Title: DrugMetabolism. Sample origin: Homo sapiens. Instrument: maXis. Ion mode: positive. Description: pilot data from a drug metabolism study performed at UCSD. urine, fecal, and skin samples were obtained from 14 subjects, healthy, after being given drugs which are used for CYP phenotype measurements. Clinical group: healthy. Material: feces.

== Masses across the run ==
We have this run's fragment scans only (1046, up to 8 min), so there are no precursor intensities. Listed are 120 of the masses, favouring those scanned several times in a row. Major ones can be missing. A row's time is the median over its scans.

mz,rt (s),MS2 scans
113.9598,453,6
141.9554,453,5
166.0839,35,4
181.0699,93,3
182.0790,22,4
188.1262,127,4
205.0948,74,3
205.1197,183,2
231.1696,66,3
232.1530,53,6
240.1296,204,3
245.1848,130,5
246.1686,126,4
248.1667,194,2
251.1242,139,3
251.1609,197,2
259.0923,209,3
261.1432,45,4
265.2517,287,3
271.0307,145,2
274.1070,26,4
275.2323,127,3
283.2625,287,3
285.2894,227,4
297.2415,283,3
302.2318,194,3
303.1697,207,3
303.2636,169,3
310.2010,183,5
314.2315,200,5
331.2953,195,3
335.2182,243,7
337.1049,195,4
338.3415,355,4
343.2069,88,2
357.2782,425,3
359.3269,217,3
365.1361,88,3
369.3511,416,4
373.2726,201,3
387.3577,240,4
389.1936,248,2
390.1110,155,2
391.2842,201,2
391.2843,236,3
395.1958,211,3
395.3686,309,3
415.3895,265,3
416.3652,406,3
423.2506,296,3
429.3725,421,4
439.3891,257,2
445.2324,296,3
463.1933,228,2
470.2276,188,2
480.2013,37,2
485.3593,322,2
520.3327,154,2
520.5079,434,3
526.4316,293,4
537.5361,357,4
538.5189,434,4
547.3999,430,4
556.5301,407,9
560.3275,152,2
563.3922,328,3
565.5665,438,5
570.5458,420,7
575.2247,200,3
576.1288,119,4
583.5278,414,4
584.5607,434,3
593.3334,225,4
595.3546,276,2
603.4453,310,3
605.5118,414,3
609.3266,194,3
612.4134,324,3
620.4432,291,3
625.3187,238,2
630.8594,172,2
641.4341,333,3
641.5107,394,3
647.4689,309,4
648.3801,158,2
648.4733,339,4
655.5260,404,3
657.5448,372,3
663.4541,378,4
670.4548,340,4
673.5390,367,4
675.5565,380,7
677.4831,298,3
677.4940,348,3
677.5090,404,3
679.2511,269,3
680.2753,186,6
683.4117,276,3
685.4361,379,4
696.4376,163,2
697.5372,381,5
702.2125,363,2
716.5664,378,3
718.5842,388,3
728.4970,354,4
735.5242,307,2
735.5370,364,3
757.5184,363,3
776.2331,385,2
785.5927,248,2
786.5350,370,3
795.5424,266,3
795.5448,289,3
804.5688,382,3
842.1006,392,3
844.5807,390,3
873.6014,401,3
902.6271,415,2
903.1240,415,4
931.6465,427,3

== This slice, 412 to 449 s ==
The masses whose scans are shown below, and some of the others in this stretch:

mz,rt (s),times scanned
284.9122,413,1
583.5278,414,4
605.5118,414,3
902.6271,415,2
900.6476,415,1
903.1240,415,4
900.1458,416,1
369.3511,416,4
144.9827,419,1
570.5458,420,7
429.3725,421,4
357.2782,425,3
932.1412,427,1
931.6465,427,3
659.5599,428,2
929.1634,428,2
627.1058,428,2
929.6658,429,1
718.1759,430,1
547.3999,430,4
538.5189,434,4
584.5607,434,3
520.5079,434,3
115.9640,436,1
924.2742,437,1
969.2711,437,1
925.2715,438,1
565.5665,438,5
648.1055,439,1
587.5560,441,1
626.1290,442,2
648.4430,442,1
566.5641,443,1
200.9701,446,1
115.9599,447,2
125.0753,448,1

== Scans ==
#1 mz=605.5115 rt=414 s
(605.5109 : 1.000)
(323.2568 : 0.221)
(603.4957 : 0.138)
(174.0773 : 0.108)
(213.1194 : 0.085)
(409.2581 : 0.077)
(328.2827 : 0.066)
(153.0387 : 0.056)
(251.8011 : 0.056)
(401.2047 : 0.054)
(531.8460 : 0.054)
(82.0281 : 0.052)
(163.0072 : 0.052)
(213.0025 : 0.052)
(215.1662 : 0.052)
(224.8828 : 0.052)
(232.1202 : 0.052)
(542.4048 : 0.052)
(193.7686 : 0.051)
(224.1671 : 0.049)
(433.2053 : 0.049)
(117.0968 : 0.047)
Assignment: Ion formula probably C36H70NaO5+. This ion alone may not settle the call.

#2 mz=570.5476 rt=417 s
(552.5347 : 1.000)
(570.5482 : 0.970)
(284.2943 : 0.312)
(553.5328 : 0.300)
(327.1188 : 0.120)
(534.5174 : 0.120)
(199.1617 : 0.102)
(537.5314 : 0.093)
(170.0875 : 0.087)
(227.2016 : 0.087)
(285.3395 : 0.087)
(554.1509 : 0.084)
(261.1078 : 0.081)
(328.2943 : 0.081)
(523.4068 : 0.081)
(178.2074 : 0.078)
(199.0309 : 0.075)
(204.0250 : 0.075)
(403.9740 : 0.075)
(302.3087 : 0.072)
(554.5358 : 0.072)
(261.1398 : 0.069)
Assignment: A weak lead: Cer 35:0;O3, C35H71NO4, [M+H]+.
Peak assignments: 227.2016 C14H27O2+; 284.2943 C18H38NO+; 534.5174 C35H68NO2+ (2 H2O lost); 552.5347 C35H70NO3+ (H2O lost); 570.5482 C35H72NO4+ (precursor)

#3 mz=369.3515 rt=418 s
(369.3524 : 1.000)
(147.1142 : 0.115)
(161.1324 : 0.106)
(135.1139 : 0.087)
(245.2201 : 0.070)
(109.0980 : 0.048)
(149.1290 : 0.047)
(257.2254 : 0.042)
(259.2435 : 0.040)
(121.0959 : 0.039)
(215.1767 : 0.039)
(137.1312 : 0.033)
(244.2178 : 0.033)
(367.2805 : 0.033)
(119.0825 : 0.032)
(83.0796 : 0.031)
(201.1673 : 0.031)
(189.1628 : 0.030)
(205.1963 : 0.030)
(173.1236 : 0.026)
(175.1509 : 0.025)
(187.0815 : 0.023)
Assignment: Ion formula probably C27H45+. May be an in-source fragment.

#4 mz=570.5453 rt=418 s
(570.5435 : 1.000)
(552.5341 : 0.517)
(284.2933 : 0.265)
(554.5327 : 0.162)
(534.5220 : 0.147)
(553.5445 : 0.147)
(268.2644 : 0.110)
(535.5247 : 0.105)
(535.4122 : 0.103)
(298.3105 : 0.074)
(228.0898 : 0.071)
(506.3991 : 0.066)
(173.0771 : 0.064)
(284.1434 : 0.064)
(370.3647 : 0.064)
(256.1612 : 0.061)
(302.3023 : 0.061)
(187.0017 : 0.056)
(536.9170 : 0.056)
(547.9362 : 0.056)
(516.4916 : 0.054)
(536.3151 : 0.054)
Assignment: Likely formula C35H71NO4 ([M+H]+, ion C35H72NO4+).
Peak assignments: 268.2644 C17H34NO+; 284.2933 C18H38NO+; 298.3105 C19H40NO+; 302.3023 C18H40NO2+; 370.3647 C23H48NO2+; 516.4916 C31H66NO4+ (C4H6 lost); 534.5220 C35H68NO2+ (2 H2O lost); 552.5341 C35H70NO3+ (H2O lost); 570.5435 C35H72NO4+ (precursor)

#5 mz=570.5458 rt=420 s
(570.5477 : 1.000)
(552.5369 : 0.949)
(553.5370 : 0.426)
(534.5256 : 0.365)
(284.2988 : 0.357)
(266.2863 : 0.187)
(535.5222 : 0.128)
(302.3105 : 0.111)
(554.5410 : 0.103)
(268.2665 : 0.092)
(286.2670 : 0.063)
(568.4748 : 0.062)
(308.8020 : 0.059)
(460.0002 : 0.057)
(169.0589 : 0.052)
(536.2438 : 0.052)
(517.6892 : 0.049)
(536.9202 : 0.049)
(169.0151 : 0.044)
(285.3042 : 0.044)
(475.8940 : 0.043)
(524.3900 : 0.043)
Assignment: Ion formula probably C35H72NO4+. A better scan would help confirm this.
Peak assignments: 534.5256 C35H68NO2+ (2 H2O lost); 552.5369 C35H70NO3+ (H2O lost); 570.5477 C35H72NO4+ (precursor)

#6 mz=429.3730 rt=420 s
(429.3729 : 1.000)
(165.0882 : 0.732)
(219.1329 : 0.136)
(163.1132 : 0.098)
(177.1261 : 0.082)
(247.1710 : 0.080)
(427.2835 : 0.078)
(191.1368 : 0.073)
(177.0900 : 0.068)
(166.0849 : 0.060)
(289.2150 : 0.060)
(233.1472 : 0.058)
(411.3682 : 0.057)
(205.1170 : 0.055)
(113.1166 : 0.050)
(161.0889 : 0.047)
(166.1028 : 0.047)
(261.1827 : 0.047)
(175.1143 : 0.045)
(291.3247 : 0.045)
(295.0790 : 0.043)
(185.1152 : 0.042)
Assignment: Ion formula probably C29H49O2+.

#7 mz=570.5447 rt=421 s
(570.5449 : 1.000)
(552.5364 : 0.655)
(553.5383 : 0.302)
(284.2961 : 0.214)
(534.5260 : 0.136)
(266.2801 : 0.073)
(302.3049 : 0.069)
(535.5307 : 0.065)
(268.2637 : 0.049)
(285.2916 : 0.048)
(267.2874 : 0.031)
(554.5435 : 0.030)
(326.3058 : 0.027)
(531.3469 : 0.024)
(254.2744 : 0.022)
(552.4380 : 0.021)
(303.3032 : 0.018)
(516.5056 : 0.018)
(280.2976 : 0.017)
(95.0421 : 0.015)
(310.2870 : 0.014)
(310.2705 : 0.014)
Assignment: A weak lead: Cer 35:0;O3, C35H71NO4, [M+H]+.
Peak assignments: 268.2637 C17H34NO+; 284.2961 C18H38NO+; 302.3049 C18H40NO2+; 326.3058 C20H40NO2+; 534.5260 C35H68NO2+ (2 H2O lost); 552.5364 C35H70NO3+ (H2O lost); 570.5449 C35H72NO4+ (precursor)

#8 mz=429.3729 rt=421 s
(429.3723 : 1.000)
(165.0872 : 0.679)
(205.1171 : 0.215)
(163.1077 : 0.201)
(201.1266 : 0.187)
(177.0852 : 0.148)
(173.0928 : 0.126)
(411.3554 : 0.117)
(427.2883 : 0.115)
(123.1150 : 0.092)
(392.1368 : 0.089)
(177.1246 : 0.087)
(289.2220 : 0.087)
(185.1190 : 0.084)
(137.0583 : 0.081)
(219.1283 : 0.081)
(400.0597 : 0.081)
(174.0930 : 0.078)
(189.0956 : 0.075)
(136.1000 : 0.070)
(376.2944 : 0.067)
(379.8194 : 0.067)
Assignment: Ion formula probably C29H49O2+. Much of the strong signal is not assigned to this ion.

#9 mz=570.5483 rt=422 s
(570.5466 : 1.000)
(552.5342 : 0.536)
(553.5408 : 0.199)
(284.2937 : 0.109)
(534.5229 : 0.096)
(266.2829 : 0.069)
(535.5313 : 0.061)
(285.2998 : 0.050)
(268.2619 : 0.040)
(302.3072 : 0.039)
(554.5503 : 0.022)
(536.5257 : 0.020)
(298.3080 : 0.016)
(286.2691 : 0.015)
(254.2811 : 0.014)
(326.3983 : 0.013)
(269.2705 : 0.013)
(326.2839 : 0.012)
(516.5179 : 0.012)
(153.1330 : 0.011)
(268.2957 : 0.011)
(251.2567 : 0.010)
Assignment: A weak lead: Cer 35:0;O3, C35H71NO4, [M+H]+.
Peak assignments: 266.2829 C18H36N+; 268.2619 C17H34NO+; 284.2937 C18H38NO+; 302.3072 C18H40NO2+; 534.5229 C35H68NO2+ (2 H2O lost); 552.5342 C35H70NO3+ (H2O lost); 570.5466 C35H72NO4+ (precursor)

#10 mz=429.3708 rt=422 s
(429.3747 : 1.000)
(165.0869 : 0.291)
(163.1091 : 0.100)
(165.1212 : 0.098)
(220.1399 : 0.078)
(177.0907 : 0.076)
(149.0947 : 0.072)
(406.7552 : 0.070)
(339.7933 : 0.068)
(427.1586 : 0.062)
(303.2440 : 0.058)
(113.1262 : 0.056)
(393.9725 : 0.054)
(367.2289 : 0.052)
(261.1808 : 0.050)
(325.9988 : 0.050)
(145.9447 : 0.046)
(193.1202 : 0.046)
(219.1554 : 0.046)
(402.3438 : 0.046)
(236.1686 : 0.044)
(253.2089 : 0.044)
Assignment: Composition C29H49O2+; not identified further. A better scan would help confirm this.

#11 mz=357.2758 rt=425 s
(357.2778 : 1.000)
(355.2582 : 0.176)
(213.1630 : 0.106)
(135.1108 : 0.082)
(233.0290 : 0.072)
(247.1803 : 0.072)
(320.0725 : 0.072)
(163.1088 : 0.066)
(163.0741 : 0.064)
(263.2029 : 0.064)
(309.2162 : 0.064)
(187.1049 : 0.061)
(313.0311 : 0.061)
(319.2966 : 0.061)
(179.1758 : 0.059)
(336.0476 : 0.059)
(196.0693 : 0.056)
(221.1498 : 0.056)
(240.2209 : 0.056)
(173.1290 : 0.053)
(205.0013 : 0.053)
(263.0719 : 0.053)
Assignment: Fragments with one fitting formula: 135.1108 C5H15N2O2+. Ranked ion formulas (unconfirmed): C19H37N2O4+ 0.32.

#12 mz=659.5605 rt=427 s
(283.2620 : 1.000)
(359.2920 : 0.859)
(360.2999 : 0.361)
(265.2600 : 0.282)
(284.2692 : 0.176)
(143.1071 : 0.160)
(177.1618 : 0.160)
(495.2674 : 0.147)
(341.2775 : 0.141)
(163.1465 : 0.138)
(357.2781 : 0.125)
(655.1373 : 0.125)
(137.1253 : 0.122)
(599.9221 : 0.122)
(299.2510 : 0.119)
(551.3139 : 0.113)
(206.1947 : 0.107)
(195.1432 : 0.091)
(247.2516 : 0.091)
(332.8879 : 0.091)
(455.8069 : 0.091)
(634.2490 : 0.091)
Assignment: Ion formula probably C42H75O5+.
Peak assignments: 143.1071 C8H15O2+; 163.1465 C12H19+; 177.1618 C13H21+; 283.2620 C18H35O2+; 357.2781 C24H37O2+; 359.2920 C24H39O2+

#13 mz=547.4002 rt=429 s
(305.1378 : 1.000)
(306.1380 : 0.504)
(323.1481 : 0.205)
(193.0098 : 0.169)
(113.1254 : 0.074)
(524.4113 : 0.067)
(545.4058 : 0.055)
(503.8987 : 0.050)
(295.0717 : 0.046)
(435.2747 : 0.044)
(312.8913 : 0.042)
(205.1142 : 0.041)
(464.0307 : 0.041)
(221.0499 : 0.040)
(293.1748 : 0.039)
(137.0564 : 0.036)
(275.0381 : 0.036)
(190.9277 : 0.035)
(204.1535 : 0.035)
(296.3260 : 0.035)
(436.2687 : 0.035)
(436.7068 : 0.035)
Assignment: Tentatively Tris(2-ethylhexyl)trimellitate, CCCCC(CC)COC(=O)c1ccc(C(=O)OCC(CC)CCCC)c(C(=O)OCC(CC)CCCC)c1 or a related isomer (C33H54O6, [M+H]+). A better scan would help confirm this.
Peak assignments: 305.1378 C17H21O5+; 323.1481 C17H23O6+; 435.2747 C25H39O6+ (C8H16 lost)
Possible structures for C33H54O6 [M+H]+ (probability): Tris(2-ethylhexyl)trimellitate, CCCCC(CC)COC(=O)c1ccc(C(=O)OCC(CC)CCCC)c(C(=O)OCC(CC)CCCC)c1 (0.31); trioctyl benzene-1,2,4-tricarboxylate, CCCCCCCCOC(=O)c1ccc(C(=O)OCCCCCCCC)c(C(=O)OCCCCCCCC)c1 (0.21); trioctan-2-yl benzene-1,2,4-tricarboxylate, CCCCCCC(C)OC(=O)c1ccc(C(=O)OC(C)CCCCCC)c(C(=O)OC(C)CCCCCC)c1 (0.04); CCCCCC(C)COC(=O)c1ccc(C(=O)OCCC(C)CCCC)c(C(=O)OCCCCC(C)CC)c1 (0.03); other (0.41)

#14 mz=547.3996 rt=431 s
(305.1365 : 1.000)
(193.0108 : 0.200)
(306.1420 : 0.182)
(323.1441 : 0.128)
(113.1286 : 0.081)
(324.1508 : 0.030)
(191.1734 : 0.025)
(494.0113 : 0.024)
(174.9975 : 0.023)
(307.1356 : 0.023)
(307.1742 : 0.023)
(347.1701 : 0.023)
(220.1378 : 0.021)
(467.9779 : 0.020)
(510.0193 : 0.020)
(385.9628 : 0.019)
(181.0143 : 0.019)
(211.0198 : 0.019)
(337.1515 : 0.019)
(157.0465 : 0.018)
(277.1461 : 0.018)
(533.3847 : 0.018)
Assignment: Likely formula C33H54O6 ([M+H]+, ion C33H55O6+). Class: Benzene and substituted derivatives.
Peak assignments: 193.0108 C9H5O5+; 305.1365 C17H21O5+; 323.1441 C17H23O6+

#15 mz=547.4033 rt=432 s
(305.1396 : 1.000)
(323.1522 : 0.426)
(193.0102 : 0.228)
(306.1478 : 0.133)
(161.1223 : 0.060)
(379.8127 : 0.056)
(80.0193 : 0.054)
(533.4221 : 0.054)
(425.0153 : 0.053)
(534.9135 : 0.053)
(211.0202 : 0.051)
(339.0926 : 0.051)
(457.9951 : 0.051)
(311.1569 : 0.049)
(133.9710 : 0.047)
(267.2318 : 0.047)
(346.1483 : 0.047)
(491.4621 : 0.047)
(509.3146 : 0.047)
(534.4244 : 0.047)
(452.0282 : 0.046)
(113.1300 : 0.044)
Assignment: Ion formula probably C33H55O6+. Class: Benzene and substituted derivatives.
Peak assignments: 267.2318 C17H31O2+; 305.1396 C17H21O5+
Possible structures for C33H54O6 [M+H]+ (probability): Tris(2-ethylhexyl)trimellitate, CCCCC(CC)COC(=O)c1ccc(C(=O)OCC(CC)CCCC)c(C(=O)OCC(CC)CCCC)c1 (0.23); trioctyl benzene-1,2,4-tricarboxylate, CCCCCCCCOC(=O)c1ccc(C(=O)OCCCCCCCC)c(C(=O)OCCCCCCCC)c1 (0.12); other (0.65)

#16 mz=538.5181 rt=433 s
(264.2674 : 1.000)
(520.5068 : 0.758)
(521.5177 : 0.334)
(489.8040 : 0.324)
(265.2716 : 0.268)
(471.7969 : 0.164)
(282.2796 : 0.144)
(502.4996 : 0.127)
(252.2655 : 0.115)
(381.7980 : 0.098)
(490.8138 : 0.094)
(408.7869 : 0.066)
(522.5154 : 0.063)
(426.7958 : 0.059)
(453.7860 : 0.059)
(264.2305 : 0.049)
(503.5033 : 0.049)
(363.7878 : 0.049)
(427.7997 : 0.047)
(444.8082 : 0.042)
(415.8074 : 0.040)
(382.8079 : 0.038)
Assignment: ceramide; Cer 18:1;O2/16:0; C34H67NO3; [M+H]+. Double-bond positions are not determined.
Peak assignments: 252.2655 C17H34N+; 264.2305 C17H30NO+; 264.2674 C18H34N+; 282.2796 C18H36NO+; 502.4996 C34H64NO+ (2 H2O lost); 520.5068 C34H66NO2+ (H2O lost)

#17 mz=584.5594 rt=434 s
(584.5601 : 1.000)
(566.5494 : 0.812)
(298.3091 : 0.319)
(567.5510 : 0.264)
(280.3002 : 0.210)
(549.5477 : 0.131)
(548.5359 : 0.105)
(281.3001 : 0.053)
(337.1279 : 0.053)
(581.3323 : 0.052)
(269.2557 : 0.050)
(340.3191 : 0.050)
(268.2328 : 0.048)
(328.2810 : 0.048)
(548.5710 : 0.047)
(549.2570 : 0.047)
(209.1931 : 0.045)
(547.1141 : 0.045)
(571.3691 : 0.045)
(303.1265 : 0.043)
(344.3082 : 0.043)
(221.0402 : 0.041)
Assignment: Likely formula C36H73NO4 ([M+H]+, ion C36H74NO4+).
Peak assignments: 280.3002 C19H38N+; 298.3091 C19H40NO+; 328.2810 C19H38NO3+; 340.3191 C21H42NO2+; 548.5359 C36H70NO2+ (2 H2O lost); 566.5494 C36H72NO3+ (H2O lost); 584.5601 C36H74NO4+ (precursor)

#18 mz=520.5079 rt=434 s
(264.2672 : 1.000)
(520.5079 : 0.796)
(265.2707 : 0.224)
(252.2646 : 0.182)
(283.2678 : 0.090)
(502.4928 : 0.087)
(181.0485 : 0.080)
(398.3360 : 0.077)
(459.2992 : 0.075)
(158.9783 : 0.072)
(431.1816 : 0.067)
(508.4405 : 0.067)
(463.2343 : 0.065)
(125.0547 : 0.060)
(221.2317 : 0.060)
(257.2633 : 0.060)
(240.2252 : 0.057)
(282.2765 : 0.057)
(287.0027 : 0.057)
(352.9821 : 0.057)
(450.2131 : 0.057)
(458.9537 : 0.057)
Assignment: Comes out with scan 16, and the two masses fit one molecule, C34H67NO3, as [M+H]+ there and [M+H-H2O]+ here. That would make the ion C34H66NO2+.
Peak assignments: 264.2672 C18H34N+; 282.2765 C18H36NO+; 502.4928 C34H64NO+ (H2O lost); 520.5079 C34H66NO2+ (precursor)

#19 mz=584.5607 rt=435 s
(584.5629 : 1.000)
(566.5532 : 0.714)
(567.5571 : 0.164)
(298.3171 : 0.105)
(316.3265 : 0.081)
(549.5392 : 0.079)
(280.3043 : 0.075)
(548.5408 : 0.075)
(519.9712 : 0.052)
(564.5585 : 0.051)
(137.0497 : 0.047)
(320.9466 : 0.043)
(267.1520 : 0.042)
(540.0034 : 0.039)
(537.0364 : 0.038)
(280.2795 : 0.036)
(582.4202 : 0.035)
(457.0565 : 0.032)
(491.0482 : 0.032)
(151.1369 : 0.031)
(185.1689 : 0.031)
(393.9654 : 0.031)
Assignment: Likely formula C36H73NO4 ([M+H]+, ion C36H74NO4+).
Peak assignments: 548.5408 C36H70NO2+ (2 H2O lost); 566.5532 C36H72NO3+ (H2O lost); 584.5629 C36H74NO4+ (precursor)

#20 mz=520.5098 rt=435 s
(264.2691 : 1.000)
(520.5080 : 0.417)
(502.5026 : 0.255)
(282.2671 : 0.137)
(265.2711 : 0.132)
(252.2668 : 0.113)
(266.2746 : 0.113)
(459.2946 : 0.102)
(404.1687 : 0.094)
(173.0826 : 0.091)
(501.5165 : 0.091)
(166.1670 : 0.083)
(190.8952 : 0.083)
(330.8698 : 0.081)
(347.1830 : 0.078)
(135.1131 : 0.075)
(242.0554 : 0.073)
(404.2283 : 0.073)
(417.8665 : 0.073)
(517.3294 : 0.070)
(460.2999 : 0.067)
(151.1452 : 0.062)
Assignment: Comes out with scan 16, and together they fit one molecule, C34H67NO3, as [M+H]+ there and [M+H-H2O]+ here. The ion is then C34H66NO2+.
Peak assignments: 252.2668 C17H34N+; 264.2691 C18H34N+; 520.5080 C34H66NO2+ (precursor)

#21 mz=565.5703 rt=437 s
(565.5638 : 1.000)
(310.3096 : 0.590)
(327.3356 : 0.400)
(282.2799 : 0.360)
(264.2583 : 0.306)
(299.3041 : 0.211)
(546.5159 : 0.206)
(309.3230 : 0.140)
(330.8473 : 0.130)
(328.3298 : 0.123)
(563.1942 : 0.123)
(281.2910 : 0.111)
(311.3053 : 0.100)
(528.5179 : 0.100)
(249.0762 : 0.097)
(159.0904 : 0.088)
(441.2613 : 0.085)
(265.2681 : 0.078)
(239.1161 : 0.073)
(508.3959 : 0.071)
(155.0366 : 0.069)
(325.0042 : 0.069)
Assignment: Composition C36H73N2O2+; not identified further. A better scan would help confirm this.

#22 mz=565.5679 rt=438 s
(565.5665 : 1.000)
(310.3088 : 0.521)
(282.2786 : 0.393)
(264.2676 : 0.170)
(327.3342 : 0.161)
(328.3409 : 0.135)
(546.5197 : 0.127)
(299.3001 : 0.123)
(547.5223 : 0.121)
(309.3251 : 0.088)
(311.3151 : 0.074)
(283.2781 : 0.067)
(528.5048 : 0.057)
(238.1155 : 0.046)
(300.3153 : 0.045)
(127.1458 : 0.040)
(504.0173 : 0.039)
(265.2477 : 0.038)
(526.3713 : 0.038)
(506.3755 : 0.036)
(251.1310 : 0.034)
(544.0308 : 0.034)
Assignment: Ion formula probably C36H73N2O2+.
Peak assignments: 264.2676 C18H34N+; 282.2786 C18H36NO+; 309.3251 C20H41N2+; 310.3088 C20H40NO+; 327.3342 C20H43N2O+; 565.5665 C36H73N2O2+ (precursor)
Possible structures for C36H72N2O2 [M+H]+ (probability): N-[4-(hexadecanoylamino)butyl]hexadecanamide, CCCCCCCCCCCCCCCC(=O)NCCCCNC(=O)CCCCCCCCCCCCCCC (0.21); N-[2-(hexadecanoylamino)ethyl]octadecanamide, CCCCCCCCCCCCCCCCCC(=O)NCCNC(=O)CCCCCCCCCCCCCCC (0.11); other (0.68)

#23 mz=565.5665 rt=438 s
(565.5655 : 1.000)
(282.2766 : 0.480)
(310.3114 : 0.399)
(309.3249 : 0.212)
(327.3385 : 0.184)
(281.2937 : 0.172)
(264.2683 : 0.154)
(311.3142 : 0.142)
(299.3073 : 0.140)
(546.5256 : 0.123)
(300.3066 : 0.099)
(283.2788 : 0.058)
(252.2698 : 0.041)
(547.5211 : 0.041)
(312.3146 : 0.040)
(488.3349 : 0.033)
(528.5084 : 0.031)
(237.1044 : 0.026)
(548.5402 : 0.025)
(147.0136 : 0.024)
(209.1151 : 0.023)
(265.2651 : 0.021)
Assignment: Tentatively N-[2-(hexadecanoylamino)ethyl]octadecanamide, CCCCCCCCCCCCCCCCCC(=O)NCCNC(=O)CCCCCCCCCCCCCCC or a related isomer (C36H72N2O2, [M+H]+).
Peak assignments: 252.2698 C17H34N+; 264.2683 C18H34N+; 265.2651 C17H33N2+; 281.2937 C18H37N2+; 282.2766 C18H36NO+; 299.3073 C18H39N2O+; 309.3249 C20H41N2+; 310.3114 C20H40NO+; 327.3385 C20H43N2O+; 548.5402 C36H70NO2+ (NH3 lost); 565.5655 C36H73N2O2+ (precursor)

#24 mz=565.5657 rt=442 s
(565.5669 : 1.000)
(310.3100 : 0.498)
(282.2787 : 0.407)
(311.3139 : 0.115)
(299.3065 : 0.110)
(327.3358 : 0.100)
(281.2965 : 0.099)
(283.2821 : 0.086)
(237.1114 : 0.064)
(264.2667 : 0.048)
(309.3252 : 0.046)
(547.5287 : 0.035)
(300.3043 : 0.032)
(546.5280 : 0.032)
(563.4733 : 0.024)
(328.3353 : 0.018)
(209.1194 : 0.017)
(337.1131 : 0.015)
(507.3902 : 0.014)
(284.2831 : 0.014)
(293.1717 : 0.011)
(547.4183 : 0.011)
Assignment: [M+H]+ of C36H72N2O2; probably N-[2-(hexadecanoylamino)ethyl]octadecanamide, CCCCCCCCCCCCCCCCCC(=O)NCCNC(=O)CCCCCCCCCCCCCCC or a near isomer.
Peak assignments: 264.2667 C18H34N+; 281.2965 C18H37N2+; 282.2787 C18H36NO+; 299.3065 C18H39N2O+; 309.3252 C20H41N2+; 310.3100 C20H40NO+; 327.3358 C20H43N2O+; 565.5669 C36H73N2O2+ (precursor)

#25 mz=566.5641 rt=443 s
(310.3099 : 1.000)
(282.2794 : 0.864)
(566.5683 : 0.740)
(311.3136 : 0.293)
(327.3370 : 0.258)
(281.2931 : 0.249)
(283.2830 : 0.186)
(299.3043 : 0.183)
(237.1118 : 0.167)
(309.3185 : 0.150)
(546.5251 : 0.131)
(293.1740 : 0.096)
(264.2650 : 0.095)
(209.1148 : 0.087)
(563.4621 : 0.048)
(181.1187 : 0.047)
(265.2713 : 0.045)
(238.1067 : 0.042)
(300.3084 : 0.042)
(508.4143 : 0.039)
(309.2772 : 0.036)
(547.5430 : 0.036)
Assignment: Tentatively N-[2-(hexadecanoylamino)ethyl]octadecanamide, CCCCCCCCCCCCCCCCCC(=O)NCCNC(=O)CCCCCCCCCCCCCCC or a related isomer (C36H72N2O2, [M+H]+). The selected precursor is its M+1 isotope peak.

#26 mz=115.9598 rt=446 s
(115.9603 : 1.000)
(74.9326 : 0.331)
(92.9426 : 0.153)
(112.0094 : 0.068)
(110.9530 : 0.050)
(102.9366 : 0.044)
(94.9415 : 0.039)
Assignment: Reads as inorganic or metal-containing ion.

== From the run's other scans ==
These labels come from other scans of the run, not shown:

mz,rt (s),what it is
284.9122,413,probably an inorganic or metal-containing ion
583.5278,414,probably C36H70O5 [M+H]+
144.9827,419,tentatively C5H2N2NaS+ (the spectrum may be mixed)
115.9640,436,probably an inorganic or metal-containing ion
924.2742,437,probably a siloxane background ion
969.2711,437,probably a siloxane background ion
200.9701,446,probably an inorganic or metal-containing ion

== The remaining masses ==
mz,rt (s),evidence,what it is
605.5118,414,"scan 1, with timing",probably [M+Na]+ of the molecule that gives 583.5278 (C36H70O5)
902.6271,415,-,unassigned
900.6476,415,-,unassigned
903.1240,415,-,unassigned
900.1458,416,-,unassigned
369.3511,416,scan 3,tentatively C27H45+
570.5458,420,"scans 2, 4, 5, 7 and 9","tentatively Cer 35:0;O3, C35H71NO4 [M+H]+"
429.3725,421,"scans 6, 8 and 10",tentatively C29H49O2+
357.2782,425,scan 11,unassigned
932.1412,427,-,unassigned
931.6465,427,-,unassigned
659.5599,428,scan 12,tentatively C42H75O5+
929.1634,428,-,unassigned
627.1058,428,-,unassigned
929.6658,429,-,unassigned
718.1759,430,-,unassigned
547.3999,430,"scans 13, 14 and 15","tentatively Tris(2-ethylhexyl)trimellitate or an isomer, C33H54O6 [M+H]+, usually a lab contaminant"
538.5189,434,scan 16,"Cer 18:1;O2/16:0, C34H67NO3 [M+H]+"
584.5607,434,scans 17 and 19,probably C36H73NO4 [M+H]+
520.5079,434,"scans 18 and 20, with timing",probably [M+H-H2O]+ of the molecule that gives 538.5189 (Cer 18:1;O2/16:0)
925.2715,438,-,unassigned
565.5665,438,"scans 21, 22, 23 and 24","likely N-[2-(hexadecanoylamino)ethyl]octadecanamide or an isomer, C36H72N2O2 [M+H]+, usually a lab contaminant"
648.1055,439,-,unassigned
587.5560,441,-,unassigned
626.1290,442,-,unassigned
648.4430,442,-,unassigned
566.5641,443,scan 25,perhaps an isotope peak of C36H73N2O2+
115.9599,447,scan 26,probably an inorganic or metal-containing ion
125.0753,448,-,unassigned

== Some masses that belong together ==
- At 414 s, 2 masses probably come from one molecule, C36H70O5: 583.5278 [M+H]+ and 605.5118 [M+Na]+.
- At 434 s, 2 masses probably come from one molecule, Cer 18:1;O2/16:0 (C34H67NO3): 538.5189 [M+H]+ and 520.5079 [M+H-H2O]+.